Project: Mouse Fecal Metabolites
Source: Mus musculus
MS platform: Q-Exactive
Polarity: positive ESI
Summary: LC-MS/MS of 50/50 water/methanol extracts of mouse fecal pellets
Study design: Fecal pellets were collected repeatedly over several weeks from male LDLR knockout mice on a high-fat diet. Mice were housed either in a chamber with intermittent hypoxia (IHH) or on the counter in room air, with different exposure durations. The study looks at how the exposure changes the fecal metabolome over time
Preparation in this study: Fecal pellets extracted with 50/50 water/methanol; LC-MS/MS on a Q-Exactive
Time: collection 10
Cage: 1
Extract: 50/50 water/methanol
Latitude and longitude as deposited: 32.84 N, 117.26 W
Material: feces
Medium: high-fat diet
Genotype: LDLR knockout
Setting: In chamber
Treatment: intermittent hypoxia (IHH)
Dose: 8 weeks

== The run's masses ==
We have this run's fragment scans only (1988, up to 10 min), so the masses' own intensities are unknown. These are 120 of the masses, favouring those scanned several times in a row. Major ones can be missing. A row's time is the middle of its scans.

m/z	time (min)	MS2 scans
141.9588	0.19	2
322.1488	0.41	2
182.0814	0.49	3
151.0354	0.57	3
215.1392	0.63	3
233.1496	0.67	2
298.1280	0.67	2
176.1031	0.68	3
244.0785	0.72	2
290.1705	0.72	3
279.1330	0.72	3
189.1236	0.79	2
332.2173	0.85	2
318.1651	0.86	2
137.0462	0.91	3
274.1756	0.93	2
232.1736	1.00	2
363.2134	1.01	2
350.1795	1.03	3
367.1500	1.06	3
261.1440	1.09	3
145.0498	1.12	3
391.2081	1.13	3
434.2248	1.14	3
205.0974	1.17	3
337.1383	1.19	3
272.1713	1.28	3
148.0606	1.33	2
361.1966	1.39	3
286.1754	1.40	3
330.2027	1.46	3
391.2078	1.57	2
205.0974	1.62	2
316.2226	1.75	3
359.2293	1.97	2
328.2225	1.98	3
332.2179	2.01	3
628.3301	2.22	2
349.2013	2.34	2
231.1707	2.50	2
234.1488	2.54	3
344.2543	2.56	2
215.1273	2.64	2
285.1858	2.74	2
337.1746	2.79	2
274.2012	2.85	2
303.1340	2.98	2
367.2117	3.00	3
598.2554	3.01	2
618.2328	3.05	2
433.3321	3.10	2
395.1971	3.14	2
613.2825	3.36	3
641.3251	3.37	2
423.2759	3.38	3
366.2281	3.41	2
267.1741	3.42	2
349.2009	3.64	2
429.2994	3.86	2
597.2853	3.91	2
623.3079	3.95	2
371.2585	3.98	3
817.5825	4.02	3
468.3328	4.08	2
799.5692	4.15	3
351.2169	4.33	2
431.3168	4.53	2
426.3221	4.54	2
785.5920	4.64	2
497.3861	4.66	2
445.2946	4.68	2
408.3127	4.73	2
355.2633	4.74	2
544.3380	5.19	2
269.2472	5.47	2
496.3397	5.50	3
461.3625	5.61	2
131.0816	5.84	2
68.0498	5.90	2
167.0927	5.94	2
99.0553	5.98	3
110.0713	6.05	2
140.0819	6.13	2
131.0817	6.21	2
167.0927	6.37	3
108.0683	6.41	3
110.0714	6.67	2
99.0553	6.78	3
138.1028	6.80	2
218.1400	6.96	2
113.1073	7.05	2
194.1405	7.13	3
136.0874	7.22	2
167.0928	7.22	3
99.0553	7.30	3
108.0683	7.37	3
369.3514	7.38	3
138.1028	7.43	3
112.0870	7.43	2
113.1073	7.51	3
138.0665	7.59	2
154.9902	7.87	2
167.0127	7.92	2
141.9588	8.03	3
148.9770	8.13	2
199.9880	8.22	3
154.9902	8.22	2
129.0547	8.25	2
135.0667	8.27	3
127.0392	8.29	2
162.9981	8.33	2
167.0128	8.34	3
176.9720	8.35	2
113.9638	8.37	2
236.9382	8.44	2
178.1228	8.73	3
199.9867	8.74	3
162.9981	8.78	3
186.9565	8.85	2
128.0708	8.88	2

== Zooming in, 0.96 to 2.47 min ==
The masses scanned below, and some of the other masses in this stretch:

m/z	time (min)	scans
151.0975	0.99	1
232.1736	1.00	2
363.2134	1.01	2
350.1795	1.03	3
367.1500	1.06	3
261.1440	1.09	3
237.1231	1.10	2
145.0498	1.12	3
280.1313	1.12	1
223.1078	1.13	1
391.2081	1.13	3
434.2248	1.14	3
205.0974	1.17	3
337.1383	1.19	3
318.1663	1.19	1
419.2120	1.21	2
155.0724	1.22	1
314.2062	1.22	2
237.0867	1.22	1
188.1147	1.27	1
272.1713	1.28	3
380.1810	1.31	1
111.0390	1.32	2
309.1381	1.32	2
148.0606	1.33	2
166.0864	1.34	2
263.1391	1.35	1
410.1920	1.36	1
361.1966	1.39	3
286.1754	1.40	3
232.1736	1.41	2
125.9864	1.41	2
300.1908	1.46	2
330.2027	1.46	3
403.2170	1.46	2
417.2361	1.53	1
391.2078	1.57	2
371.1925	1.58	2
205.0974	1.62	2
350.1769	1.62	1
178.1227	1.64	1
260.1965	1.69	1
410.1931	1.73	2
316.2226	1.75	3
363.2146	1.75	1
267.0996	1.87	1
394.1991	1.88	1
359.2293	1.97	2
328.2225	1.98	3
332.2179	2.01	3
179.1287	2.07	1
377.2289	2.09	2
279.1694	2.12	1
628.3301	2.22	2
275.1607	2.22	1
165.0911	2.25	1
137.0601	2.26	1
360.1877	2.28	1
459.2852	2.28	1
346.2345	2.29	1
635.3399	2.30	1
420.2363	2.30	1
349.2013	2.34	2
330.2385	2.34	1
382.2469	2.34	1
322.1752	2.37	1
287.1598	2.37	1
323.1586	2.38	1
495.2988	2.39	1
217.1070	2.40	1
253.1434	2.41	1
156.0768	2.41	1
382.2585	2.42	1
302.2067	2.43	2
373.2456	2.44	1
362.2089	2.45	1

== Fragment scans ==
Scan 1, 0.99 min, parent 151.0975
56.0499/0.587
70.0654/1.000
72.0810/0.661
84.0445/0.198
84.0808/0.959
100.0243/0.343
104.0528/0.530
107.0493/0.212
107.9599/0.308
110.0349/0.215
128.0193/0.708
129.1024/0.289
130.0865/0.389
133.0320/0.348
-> By mass alone: 84.0808 C5H10N+, 84.0445 C4H6NO+, 72.0810 C4H10N+, 70.0654 C4H8N+, 56.0499 C3H6N+. Often a marker: 84.0808 (lysine or pipecolate immonium), 84.0445 (glutamate or glutamine fragment), 70.0654 (proline immonium); isomers are possible.

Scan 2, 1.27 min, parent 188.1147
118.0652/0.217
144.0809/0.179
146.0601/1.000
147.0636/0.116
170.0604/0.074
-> Unknown.

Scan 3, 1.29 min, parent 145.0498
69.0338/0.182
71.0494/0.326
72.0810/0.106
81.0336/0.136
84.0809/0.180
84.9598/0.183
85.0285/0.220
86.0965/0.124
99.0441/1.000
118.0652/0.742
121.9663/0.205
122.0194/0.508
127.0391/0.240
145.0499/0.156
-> Precursor loses H2O to 127.0391, CH2O2 to 99.0441, C2H4O2 to 85.0285, C2H2O3 to 71.0494. By mass alone: 85.0285 C4H5O2+.

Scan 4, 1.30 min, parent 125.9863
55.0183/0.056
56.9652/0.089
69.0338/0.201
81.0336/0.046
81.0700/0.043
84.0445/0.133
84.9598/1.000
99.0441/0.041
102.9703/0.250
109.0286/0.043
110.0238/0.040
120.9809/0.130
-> Likely calcium adduct ion: CaC3H4NO2+. Confidence 0.65.

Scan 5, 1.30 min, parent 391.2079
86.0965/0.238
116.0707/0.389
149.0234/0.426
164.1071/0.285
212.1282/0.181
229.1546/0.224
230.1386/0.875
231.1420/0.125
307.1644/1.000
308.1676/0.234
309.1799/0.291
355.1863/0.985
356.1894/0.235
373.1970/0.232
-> C17H31N2O8+; most likely C17H30N2O8 as [M+H]+. No structure assigned. This scan alone may not settle the call. Confidence 0.83.

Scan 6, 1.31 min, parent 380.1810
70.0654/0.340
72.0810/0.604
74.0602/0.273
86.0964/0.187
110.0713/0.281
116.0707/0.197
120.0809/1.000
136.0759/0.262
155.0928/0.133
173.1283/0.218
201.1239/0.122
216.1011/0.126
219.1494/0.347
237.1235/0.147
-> Likely Val-Phe-Asp, CC(C)C(N)C(=O)NC(Cc1ccccc1)C(=O)NC(CC(=O)O)C(=O)O or a close isomer (C18H25N3O6, [M+H]+). Confidence 0.70. Likely class: Polypeptides.

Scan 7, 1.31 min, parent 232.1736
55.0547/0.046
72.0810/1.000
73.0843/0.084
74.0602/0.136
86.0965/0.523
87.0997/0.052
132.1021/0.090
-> C11H23N2O3+; most likely C11H22N2O3 as [M+H]+. No structure assigned. Confidence 0.93. Likely class: Carboxylic acids and derivatives. The selected precursor is its M+1 isotope peak.

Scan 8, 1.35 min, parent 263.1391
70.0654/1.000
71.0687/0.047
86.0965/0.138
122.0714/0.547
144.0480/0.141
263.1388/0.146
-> Likely Prolylyphenylalanine, O=C(O)C(Cc1ccccc1)NC(=O)C1CCCN1 or a close isomer (C14H18N2O3, [M+H]+). Confidence 0.78.

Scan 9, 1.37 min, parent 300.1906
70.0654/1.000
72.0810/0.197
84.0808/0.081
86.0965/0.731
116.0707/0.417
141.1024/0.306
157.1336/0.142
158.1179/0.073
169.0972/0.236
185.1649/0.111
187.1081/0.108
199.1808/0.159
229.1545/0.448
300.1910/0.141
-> [M+H]+ of C14H25N3O4; a weak lead is Ala-Pro-Ile, CCC(C)C(NC(=O)C1CCCN1C(=O)C(C)N)C(=O)O or something close to it. Confidence 0.51. Likely class: Carboxylic acids and derivatives.
Possible structures for C14H25N3O4 [M+H]+ (probability): 0.11 Ala-Pro-Ile, CCC(C)C(NC(=O)C1CCCN1C(=O)C(C)N)C(=O)O | 0.05 Ala-Pro-Leu, CC(C)CC(NC(=O)C1CCCN1C(=O)C(C)N)C(=O)O | 0.84 other

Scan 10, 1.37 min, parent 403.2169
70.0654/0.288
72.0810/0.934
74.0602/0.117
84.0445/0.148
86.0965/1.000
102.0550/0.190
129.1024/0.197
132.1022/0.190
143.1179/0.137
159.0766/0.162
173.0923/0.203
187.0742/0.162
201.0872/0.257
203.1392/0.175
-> C17H31N4O7+; most likely C17H30N4O7 as [M+H]+. No structure assigned. Confidence 0.89. Likely class: Polypeptides. This scan alone may not settle the call.

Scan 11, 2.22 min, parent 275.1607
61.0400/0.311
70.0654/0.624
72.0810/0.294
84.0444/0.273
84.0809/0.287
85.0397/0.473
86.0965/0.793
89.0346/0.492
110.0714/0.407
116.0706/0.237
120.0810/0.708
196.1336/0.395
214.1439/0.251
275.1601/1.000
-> Fragment formulas: 196.1336 C11H18NO2+, 120.0810 C8H10N+, 89.0346 C2H5N2O2+, 86.0965 C5H12N+, 85.0397 C3H5N2O+, 70.0654 C4H8N+. C12H23N2O5+; most likely C12H22N2O5 as [M+H]+. No structure assigned. Confidence 0.82.

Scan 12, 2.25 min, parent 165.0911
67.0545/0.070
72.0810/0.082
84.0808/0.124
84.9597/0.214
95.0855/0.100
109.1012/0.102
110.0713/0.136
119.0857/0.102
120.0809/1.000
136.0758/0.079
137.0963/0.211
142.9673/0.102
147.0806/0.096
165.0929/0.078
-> Precursor loses CO to 137.0963, CH2O2 to 119.0857. By mass alone: 120.0809 C8H10N+, 119.0857 C9H11+, 109.1012 C8H13+, 95.0855 C7H11+, 84.0808 C5H10N+. Often a marker: 120.0809 (phenylalanine immonium); isomers are possible.

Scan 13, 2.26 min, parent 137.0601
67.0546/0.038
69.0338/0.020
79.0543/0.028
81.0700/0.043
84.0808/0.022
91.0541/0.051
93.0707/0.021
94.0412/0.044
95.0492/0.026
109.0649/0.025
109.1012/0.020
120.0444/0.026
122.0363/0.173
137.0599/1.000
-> Precursor loses CO to 109.0649, C2H2O to 95.0492, CO2 to 93.0707, CH2O2 to 91.0541. By mass alone: 93.0707 C7H9+, 91.0541 C7H7+, 81.0700 C6H9+, 79.0543 C6H7+, 67.0546 C5H7+. Often a marker: 91.0541 (benzyl or tropylium); isomers are possible.

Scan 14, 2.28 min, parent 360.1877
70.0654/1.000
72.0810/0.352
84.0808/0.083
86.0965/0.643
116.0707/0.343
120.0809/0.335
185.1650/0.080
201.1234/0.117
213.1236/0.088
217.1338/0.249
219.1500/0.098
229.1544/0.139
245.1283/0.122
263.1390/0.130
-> By mass alone: 120.0809 C8H10N+, 116.0707 C5H10NO2+, 86.0965 C5H12N+, 72.0810 C4H10N+, 70.0654 C4H8N+. Often a marker: 120.0809 (phenylalanine immonium), 86.0965 (leucine or isoleucine immonium), 70.0654 (proline immonium); isomers are possible.

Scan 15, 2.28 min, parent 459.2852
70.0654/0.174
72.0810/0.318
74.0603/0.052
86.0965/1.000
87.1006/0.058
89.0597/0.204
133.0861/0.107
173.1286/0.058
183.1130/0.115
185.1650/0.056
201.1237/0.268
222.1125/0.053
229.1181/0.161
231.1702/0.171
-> By mass alone: 89.0597 C4H9O2+, 86.0965 C5H12N+, 74.0603 C3H8NO+, 72.0810 C4H10N+, 70.0654 C4H8N+. Often a marker: 89.0597 (polyethylene glycol unit), 86.0965 (leucine or isoleucine immonium), 70.0654 (proline immonium); isomers are possible.

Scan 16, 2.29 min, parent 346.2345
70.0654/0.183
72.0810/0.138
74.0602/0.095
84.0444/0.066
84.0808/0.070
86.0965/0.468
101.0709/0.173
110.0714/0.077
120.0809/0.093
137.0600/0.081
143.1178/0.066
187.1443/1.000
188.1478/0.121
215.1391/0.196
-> Fragment formulas: 215.1391 C10H19N2O3+, 187.1443 C9H19N2O2+, 86.0965 C5H12N+. C16H32N3O5+; most likely C16H31N3O5 as [M+H]+. No structure assigned. Confidence 0.92.
Possible structures for C16H31N3O5 [M+H]+ (probability): 0.13 Thr-Ile-Ile, CCC(C)C(NC(=O)C(NC(=O)C(N)C(C)O)C(C)CC)C(=O)O | 0.07 Thr-Ile-Leu, CCC(C)C(NC(=O)C(N)C(C)O)C(=O)NC(CC(C)C)C(=O)O | 0.05 Thr-Leu-Ile, CCC(C)C(NC(=O)C(CC(C)C)NC(=O)C(N)C(C)O)C(=O)O | 0.75 other

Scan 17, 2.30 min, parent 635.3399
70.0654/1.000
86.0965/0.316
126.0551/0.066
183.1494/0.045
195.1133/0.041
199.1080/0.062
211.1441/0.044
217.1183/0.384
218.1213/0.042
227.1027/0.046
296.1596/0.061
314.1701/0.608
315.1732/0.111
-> Fragments: 314.1701 C14H24N3O5+, 86.0965 C5H12N+, 70.0654 C4H8N+. C30H47N6O9+; most likely C30H46N6O9 as [M+H]+. No structure assigned. Confidence 0.78.
Possible structures for C30H46N6O9 [M+H]+ (probability): 0.12 CC(C)CC(NC(=O)C1CCCN1C(=O)C1CCC(=O)N1)C(=O)N1CCCC1C(=O)N1CCCC1C(=O)NC(C(=O)O)C(C)O (in silico) | 0.88 other

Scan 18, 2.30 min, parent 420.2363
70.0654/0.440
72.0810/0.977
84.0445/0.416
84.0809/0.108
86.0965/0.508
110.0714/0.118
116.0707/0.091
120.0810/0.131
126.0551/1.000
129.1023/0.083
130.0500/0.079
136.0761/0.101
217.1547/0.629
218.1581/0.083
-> Fragment formulas: 217.1547 C10H21N2O3+, 126.0551 C6H8NO2+, 86.0965 C5H12N+, 72.0810 C4H10N+. Tentative composition C18H34N3O8+. Confidence 0.52.

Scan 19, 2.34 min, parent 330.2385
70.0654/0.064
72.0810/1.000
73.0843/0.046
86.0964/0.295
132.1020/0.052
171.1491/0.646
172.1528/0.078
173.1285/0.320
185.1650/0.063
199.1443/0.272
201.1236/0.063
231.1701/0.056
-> Fragment formulas: 173.1285 C8H17N2O2+, 171.1491 C9H19N2O+, 72.0810 C4H10N+. C16H32N3O4+; most likely C16H31N3O4 as [M+H]+. No structure assigned. Confidence 0.96.
Possible structures for C16H31N3O4 [M+H]+ (probability): 0.29 Val-Val-Leu, CC(C)CC(NC(=O)C(NC(=O)C(N)C(C)C)C(C)C)C(=O)O | 0.18 Val-Val-Ile, CCC(C)C(NC(=O)C(NC(=O)C(N)C(C)C)C(C)C)C(=O)O | 0.53 other

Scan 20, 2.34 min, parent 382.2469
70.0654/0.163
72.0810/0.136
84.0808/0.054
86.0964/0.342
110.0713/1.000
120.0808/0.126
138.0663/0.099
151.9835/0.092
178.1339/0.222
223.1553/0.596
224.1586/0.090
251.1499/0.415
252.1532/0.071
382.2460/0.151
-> [M+H]+ of C18H31N5O4; a weak lead is CCC(C)C(NC(=O)C(Cc1cnc[nH]1)NC(=O)C(N)CC(C)C)C(=O)O or something close to it. Confidence 0.52.

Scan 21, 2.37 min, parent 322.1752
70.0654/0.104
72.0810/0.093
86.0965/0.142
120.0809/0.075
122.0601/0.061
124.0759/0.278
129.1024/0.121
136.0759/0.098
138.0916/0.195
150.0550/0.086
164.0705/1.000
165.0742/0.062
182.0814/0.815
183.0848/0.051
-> Tentative composition C16H24N3O4+. Confidence 0.79.

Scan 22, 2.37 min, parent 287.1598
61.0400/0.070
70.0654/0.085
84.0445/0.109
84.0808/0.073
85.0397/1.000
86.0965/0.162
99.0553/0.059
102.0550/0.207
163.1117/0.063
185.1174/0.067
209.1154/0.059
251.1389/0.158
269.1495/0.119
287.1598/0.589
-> Assigned product ions: 251.1389 C13H19N2O3+, 102.0550 C4H8NO2+, 86.0965 C5H12N+, 85.0397 C3H5N2O+. Tentative composition C13H23N2O5+. Confidence 0.72.

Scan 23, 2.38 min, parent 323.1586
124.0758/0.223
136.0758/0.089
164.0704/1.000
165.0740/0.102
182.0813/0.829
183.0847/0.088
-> Tentative composition C16H23N2O5+. Confidence 0.51.

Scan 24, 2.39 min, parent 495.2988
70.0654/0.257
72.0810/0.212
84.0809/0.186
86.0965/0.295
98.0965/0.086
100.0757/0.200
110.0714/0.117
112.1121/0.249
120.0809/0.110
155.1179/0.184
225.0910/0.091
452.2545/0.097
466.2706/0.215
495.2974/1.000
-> Assigned ions: 86.0965 C5H12N+, 70.0654 C4H8N+. C28H39N4O4+; most likely C28H38N4O4 as [M+H]+. No structure assigned. Confidence 0.84.
Possible structures for C28H38N4O4 [M+H]+ (probability): 0.17 O=C1CC2NCCCNCCCCN(CCCN1)C(=O)CCc1ccc(O)c(c1)Oc1ccc2cc1 (in silico) | 0.83 other

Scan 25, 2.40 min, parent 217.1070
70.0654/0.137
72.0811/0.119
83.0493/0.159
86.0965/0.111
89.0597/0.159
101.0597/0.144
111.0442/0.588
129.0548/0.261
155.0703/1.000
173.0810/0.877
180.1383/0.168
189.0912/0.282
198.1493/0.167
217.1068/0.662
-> By mass alone: 89.0597 C4H9O2+, 86.0965 C5H12N+, 72.0811 C4H10N+, 70.0654 C4H8N+. Often a marker: 89.0597 (polyethylene glycol unit); isomers are possible.

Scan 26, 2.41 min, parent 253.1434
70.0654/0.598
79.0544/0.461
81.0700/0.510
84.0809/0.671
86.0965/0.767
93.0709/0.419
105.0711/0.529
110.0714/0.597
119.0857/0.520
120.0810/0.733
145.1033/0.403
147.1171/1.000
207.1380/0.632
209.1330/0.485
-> Precursor loses CH2O2 to 207.1380. By mass alone: 147.1171 C11H15+, 120.0810 C8H10N+, 86.0965 C5H12N+, 84.0809 C5H10N+, 70.0654 C4H8N+. Often a marker: 120.0810 (phenylalanine immonium), 86.0965 (leucine or isoleucine immonium), 84.0809 (lysine or pipecolate immonium); isomers are possible.

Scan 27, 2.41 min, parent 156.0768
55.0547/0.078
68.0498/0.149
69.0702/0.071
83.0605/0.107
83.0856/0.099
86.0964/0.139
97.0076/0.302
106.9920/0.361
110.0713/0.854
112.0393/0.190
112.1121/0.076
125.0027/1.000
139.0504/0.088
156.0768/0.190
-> Composition C6H10N3O2+; not identified further. Much of the strong signal is not assigned to this ion.

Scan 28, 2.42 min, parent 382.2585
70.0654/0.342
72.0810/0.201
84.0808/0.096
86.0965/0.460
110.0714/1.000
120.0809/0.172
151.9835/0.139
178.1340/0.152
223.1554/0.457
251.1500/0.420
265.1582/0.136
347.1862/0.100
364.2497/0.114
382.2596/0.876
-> C21H36NO5+; most likely C21H35NO5 as [M+H]+. No structure assigned. This scan alone may not settle the call. Confidence 0.77.

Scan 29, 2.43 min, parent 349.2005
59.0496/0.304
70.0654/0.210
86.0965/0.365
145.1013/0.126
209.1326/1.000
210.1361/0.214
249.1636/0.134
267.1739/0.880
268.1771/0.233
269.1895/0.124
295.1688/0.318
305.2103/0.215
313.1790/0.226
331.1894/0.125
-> Precursor loses H2O to 331.1894, 2 H2O to 313.1790, CO2 to 305.2103, 3 H2O to 295.1688. By mass alone: 145.1013 C11H13+, 86.0965 C5H12N+, 70.0654 C4H8N+, 59.0496 C3H7O+. Often a marker: 86.0965 (leucine or isoleucine immonium), 70.0654 (proline immonium); isomers are possible.

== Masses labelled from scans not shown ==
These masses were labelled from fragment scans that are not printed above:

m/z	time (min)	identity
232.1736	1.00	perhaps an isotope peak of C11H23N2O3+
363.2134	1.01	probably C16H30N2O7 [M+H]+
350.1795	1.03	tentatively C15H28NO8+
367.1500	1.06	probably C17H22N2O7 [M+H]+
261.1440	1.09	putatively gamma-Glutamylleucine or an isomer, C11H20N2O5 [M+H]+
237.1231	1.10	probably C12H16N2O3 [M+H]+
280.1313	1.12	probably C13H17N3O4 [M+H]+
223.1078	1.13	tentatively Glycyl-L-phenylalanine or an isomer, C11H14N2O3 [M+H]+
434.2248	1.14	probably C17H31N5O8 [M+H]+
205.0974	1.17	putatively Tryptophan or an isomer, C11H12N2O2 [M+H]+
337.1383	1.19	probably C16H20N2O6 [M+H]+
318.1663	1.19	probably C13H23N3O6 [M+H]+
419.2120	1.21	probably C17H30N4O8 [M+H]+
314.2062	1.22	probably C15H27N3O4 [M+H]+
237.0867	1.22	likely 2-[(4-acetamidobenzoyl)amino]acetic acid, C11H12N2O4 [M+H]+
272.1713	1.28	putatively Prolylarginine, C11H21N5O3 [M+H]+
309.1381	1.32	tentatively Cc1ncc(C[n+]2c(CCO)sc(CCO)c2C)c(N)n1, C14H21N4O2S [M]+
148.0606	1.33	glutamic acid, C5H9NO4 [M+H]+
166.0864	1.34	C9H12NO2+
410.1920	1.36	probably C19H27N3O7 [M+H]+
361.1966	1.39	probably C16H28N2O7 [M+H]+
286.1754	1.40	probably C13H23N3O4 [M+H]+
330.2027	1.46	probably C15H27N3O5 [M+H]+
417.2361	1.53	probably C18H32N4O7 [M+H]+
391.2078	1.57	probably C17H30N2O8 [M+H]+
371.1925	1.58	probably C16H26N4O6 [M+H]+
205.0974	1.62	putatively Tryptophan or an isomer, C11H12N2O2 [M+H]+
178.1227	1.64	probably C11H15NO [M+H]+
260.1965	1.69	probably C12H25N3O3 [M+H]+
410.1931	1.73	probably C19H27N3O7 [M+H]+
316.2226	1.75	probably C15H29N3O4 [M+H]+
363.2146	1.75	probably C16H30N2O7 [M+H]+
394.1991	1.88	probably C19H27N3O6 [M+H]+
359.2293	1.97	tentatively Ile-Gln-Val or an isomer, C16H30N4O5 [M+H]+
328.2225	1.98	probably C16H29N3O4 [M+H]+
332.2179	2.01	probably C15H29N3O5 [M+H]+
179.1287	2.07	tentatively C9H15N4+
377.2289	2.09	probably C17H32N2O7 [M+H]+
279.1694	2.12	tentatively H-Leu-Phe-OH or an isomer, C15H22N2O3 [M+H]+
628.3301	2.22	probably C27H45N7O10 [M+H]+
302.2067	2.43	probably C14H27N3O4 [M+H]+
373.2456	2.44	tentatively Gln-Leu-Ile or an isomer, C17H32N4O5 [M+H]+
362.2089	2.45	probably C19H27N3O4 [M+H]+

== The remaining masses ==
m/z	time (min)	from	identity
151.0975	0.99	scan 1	unknown
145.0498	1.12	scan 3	unknown
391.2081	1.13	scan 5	probably C17H30N2O8 [M+H]+
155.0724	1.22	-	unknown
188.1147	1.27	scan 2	unknown
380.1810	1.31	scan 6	likely Val-Phe-Asp or an isomer, C18H25N3O6 [M+H]+
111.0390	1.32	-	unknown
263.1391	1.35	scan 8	likely Prolylyphenylalanine or an isomer, C14H18N2O3 [M+H]+
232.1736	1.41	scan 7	perhaps an isotope peak of C11H23N2O3+
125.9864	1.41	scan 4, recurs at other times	probably a calcium adduct ion (perhaps background, or a peak's tail)
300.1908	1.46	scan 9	tentatively Ala-Pro-Ile or an isomer, C14H25N3O4 [M+H]+
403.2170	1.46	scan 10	probably C17H30N4O7 [M+H]+
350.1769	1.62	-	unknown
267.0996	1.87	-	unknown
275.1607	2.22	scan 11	probably C12H22N2O5 [M+H]+
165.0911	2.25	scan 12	unknown
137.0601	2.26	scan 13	unknown
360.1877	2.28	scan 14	unknown
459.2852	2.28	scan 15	unknown
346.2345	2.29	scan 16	probably C16H31N3O5 [M+H]+
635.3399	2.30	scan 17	probably C30H46N6O9 [M+H]+
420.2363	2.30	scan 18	tentatively C18H34N3O8+
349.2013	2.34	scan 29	unknown
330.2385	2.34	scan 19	probably C16H31N3O4 [M+H]+
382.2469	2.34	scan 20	tentatively CCC(C)C(NC(=O)C(Cc1cnc[nH]1)NC(=O)C(N)CC(C)C)C(=O)O or an isomer, C18H31N5O4 [M+H]+
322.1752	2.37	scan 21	tentatively C16H24N3O4+
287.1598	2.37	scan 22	tentatively C13H23N2O5+
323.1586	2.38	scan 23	tentatively C16H23N2O5+
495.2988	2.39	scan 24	probably C28H38N4O4 [M+H]+
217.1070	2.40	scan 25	unknown
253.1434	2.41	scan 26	unknown
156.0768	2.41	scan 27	probably C6H10N3O2+ (the spectrum may be mixed)
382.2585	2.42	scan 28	probably C21H35NO5 [M+H]+